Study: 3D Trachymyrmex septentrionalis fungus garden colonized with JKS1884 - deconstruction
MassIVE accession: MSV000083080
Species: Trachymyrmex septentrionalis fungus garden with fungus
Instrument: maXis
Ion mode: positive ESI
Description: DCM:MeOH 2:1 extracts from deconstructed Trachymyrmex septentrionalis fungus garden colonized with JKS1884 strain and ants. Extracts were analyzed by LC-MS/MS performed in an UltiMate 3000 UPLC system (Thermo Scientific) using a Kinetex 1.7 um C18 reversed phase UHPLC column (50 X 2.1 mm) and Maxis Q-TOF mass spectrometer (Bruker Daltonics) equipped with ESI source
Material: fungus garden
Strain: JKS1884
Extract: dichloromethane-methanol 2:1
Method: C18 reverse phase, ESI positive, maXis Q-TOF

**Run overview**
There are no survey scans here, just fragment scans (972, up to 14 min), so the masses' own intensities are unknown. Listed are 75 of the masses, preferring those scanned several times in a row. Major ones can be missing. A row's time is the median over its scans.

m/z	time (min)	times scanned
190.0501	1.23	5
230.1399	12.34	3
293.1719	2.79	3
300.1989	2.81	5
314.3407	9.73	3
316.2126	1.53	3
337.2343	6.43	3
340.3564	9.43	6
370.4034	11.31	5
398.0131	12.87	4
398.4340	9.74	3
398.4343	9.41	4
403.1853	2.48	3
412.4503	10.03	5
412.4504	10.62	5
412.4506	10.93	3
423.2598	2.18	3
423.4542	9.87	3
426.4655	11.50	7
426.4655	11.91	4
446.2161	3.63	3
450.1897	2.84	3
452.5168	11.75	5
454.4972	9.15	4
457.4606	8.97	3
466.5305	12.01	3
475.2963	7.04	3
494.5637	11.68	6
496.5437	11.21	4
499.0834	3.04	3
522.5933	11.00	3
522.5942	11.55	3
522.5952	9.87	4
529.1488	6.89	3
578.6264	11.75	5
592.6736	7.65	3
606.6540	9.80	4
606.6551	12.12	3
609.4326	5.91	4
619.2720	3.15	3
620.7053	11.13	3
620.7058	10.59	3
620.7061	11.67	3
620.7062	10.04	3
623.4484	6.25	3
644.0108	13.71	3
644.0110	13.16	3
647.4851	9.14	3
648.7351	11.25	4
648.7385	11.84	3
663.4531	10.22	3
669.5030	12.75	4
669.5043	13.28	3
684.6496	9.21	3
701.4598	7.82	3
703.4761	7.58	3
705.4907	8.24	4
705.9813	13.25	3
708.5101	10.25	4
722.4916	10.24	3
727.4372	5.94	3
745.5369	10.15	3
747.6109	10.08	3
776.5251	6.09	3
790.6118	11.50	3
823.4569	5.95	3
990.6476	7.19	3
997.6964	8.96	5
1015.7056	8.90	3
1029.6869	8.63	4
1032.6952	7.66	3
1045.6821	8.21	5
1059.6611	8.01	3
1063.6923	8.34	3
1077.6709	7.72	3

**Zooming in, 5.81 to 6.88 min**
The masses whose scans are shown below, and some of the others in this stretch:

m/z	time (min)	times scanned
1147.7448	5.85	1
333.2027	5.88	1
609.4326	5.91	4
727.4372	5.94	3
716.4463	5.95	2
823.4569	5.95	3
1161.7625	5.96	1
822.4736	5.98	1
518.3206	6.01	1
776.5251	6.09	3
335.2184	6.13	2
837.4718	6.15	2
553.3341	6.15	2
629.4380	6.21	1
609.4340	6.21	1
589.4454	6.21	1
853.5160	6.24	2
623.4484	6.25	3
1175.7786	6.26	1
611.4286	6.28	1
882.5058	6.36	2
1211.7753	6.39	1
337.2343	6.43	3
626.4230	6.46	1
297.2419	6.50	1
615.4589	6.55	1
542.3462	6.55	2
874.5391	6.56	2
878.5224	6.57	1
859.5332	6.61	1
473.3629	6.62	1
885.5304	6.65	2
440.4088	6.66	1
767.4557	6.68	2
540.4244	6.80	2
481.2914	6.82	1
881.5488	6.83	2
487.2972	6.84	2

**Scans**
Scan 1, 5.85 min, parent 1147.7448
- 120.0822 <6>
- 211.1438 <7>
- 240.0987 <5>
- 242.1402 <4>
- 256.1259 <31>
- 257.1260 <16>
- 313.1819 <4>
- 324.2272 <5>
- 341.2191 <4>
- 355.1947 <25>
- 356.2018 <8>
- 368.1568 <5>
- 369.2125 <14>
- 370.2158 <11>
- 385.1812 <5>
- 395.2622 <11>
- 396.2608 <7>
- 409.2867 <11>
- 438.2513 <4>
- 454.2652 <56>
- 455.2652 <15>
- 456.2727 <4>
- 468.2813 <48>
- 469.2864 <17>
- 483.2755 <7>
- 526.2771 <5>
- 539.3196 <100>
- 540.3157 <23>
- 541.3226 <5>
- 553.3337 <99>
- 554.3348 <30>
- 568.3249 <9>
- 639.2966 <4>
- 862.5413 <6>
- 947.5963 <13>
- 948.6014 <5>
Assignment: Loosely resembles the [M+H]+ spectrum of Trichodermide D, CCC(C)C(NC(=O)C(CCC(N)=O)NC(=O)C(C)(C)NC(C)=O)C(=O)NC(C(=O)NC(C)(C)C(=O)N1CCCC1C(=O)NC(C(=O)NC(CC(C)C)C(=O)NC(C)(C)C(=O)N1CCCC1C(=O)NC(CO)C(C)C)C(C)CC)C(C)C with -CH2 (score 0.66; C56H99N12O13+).

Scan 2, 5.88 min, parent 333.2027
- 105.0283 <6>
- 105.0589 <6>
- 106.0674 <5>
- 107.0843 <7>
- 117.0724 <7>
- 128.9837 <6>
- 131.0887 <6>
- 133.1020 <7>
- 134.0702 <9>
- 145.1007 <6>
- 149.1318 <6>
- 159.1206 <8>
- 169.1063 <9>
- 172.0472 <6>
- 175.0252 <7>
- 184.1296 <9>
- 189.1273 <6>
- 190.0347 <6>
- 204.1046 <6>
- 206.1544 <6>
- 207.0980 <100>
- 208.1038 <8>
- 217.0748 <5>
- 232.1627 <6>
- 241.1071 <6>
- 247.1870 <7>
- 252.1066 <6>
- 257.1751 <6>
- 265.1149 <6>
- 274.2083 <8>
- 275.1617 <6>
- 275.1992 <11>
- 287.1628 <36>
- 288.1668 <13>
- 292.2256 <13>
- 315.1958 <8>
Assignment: Ion formula probably C18H30NaO4+.

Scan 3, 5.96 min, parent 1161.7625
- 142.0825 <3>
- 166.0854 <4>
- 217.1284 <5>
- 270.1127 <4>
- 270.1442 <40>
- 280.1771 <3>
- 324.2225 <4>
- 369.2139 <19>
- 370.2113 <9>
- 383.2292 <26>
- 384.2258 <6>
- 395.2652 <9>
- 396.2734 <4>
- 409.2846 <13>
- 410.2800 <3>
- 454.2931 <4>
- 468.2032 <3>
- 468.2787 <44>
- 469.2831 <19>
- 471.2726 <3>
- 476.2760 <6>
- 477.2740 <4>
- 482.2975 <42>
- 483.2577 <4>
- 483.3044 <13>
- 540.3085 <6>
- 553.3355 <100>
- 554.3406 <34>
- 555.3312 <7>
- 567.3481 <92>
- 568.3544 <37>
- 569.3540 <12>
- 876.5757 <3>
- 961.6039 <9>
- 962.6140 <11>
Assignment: Ion formula probably C57H101N12O13+. Some main peaks are unassigned, so the spectrum may be mixed.

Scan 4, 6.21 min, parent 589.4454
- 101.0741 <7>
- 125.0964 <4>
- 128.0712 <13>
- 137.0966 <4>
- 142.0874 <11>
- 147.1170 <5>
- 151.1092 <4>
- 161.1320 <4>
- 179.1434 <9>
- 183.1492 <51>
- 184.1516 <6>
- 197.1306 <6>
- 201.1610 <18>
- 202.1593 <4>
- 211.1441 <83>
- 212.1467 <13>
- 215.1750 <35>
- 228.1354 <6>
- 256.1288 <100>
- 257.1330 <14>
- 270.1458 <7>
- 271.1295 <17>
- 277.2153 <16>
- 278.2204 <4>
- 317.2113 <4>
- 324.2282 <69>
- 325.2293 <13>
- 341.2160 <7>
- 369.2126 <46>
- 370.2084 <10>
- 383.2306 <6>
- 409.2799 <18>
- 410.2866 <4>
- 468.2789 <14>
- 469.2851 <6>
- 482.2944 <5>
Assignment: Ion formula C36H61O6+; adduct and structure open. A better scan would help confirm this. Some main peaks are unassigned, so the spectrum may be mixed.

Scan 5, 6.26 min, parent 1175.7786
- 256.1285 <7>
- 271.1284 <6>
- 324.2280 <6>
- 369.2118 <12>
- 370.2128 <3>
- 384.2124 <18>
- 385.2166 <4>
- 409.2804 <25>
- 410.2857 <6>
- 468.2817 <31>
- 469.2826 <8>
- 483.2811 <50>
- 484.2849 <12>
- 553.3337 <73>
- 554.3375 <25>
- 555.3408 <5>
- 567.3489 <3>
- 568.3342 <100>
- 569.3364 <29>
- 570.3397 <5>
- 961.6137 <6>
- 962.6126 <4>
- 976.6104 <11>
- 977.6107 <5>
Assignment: Ion formula probably C58H103N12O13+. Some main peaks are unassigned, so the spectrum may be mixed.

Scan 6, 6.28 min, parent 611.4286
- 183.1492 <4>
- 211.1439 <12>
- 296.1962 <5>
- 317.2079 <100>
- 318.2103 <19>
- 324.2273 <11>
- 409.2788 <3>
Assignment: Ion formula probably C36H60NaO6+. Another ion of the same compound would help confirm this.

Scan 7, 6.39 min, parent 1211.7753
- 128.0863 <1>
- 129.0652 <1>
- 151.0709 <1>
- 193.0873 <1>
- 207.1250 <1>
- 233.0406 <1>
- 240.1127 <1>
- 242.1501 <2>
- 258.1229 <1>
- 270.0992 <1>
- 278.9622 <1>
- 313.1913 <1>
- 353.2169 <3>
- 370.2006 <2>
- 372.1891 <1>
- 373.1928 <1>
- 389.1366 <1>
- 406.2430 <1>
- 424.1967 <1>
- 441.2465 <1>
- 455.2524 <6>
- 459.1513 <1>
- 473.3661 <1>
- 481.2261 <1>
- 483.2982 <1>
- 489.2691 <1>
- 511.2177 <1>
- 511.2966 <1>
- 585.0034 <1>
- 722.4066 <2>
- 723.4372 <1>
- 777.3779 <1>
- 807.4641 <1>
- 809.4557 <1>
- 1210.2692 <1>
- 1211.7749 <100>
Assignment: Likely formula C59H104N12O13 ([M+Na]+, ion C59H104N12NaO13+). Another ion of the same compound would help confirm this.

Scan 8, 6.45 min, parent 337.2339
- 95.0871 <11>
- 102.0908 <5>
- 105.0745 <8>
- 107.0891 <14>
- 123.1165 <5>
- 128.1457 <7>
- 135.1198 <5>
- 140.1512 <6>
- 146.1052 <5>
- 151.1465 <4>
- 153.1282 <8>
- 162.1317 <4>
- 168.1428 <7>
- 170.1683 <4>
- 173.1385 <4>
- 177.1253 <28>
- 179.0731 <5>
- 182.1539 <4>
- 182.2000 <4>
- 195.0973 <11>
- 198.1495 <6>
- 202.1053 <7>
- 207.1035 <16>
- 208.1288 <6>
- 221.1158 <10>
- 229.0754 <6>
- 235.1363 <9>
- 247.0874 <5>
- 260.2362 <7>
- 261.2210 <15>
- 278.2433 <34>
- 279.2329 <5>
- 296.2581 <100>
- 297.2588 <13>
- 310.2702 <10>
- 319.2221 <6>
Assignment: Ion formula probably C18H34NaO4+. A better scan would help confirm this. Some main peaks are unassigned, so the spectrum may be mixed.

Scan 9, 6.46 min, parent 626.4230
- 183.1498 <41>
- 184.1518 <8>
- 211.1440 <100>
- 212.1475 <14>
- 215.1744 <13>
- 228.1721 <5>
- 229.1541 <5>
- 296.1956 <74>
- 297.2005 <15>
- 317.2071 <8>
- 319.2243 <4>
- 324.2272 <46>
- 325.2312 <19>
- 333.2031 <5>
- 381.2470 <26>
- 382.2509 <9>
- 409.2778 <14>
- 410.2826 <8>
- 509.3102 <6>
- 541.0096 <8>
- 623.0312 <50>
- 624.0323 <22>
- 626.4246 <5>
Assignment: Ion formula probably C30H56N7O7+.
Possible structures for C30H55N7O7 [M+H]+ (probability): CC(C)CC(CO)NC(=O)C(CCC(N)=O)NC(=O)C(C)(C)NC(=O)C(C)(C)NC(=O)C(CC(C)C)NC(=O)C1CCCN1 (in silico): 0.10; none of these: 0.90

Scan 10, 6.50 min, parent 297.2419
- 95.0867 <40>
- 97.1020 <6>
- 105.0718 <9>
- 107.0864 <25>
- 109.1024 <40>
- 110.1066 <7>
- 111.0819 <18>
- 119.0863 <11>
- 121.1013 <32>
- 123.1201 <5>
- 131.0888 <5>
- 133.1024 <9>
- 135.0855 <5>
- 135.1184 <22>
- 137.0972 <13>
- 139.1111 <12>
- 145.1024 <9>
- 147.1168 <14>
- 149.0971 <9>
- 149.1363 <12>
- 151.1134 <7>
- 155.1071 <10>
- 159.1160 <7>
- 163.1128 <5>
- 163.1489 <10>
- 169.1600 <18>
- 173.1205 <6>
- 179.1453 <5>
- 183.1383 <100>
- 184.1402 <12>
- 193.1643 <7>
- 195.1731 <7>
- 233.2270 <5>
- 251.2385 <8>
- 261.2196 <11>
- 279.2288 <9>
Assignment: Ion formula C18H33O3+; adduct and structure open. A better scan would help confirm this.

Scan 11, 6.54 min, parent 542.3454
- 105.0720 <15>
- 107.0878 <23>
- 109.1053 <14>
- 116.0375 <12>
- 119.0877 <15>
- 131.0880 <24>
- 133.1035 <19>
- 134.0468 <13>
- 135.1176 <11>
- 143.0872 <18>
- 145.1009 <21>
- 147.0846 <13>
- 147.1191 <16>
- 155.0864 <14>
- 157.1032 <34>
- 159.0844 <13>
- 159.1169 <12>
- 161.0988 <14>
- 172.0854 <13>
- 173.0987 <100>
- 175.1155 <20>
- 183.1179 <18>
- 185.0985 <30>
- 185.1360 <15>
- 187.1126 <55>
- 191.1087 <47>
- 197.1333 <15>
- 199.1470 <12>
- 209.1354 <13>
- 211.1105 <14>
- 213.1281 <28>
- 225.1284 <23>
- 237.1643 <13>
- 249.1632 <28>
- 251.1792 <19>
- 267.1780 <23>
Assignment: Ion formula probably C32H48NO6+. A better scan would help confirm this. Some main peaks are unassigned, so the spectrum may be mixed.

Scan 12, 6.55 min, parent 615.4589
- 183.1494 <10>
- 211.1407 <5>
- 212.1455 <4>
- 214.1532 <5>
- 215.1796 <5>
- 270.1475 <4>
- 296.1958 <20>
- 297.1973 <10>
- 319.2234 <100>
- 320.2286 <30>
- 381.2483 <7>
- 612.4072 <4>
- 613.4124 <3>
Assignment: Ion formula probably C36H64NaO6+. A better scan would help confirm this.

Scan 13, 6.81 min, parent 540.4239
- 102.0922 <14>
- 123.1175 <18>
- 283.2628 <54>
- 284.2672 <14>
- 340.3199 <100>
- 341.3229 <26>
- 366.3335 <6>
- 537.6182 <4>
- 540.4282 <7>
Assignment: Likely formula C31H57NO6 ([M+H]+, ion C31H58NO6+). Likely class: Fatty Acyls.
Possible structures for C31H57NO6 [M+H]+ (probability): CCCCCCCCCCCCCCCC(=O)OCCN1C(C)(C)CC(OC(=O)CCC(=O)O)CC1(C)C (in silico): 0.23; none of these: 0.77

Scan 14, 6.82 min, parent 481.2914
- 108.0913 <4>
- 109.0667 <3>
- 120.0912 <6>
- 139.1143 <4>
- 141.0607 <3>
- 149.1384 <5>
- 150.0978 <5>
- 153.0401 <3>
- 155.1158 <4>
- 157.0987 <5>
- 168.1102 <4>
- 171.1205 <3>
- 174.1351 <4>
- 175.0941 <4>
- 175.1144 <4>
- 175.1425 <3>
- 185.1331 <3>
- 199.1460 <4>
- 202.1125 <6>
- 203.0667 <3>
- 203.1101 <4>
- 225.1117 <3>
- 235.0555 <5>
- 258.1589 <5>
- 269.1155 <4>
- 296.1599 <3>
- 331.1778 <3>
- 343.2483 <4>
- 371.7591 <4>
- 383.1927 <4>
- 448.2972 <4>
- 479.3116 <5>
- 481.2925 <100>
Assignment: Ion formula probably C28H42NaO5+. Another ion of the same compound would help confirm this.

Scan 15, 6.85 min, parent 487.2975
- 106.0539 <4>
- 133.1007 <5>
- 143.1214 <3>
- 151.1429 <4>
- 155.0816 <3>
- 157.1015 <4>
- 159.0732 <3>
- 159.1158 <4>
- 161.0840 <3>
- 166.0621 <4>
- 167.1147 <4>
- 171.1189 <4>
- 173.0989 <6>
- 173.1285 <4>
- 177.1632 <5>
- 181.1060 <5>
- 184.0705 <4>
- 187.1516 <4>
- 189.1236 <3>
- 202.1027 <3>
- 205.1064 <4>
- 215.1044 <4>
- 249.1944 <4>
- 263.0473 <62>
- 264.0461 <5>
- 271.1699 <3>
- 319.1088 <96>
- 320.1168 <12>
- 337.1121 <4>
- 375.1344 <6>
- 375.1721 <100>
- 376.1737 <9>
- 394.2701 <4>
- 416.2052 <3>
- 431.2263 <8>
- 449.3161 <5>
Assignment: Likely formula C29H43O4P ([M+H]+, ion C29H44O4P+). A better scan would help confirm this.
Possible structures for C29H43O4P [M+H]+ (probability): CC(C)(C)c1cc2c(c(C(C)(C)C)c1)OP(=O)(O)Oc1c(cc(C(C)(C)C)cc1C(C)(C)C)C2: 0.17; none of these: 0.83

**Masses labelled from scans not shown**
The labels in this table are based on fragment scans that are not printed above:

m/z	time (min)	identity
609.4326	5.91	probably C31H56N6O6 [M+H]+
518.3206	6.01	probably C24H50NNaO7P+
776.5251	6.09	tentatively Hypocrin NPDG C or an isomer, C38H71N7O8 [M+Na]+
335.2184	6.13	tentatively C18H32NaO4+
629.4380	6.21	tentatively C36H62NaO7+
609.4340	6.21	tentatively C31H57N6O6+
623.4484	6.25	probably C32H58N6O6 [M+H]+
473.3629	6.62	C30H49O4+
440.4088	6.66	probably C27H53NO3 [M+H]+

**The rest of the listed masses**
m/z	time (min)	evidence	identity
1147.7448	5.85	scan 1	unknown
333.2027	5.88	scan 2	tentatively C18H30NaO4+
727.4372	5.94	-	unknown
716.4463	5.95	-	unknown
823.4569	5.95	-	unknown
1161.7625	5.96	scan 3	tentatively C57H101N12O13+ (the spectrum may be mixed)
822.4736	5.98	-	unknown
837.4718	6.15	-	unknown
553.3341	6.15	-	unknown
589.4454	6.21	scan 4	probably C36H61O6+ (the spectrum may be mixed)
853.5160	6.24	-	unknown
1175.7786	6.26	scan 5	tentatively C58H103N12O13+ (the spectrum may be mixed)
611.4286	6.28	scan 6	tentatively C36H60NaO6+
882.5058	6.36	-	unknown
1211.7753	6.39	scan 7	probably C59H104N12O13 [M+Na]+
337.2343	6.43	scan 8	tentatively C18H34NaO4+ (the spectrum may be mixed)
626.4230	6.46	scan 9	tentatively C30H56N7O7+
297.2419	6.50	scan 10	probably C18H33O3+
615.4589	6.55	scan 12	tentatively C36H64NaO6+
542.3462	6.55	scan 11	tentatively C32H48NO6+ (the spectrum may be mixed)
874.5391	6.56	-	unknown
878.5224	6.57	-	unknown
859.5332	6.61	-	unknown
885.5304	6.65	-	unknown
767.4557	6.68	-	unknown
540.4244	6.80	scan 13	probably C31H57NO6 [M+H]+
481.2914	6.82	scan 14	tentatively C28H42NaO5+
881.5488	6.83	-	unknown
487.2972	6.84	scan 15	probably C29H43O4P [M+H]+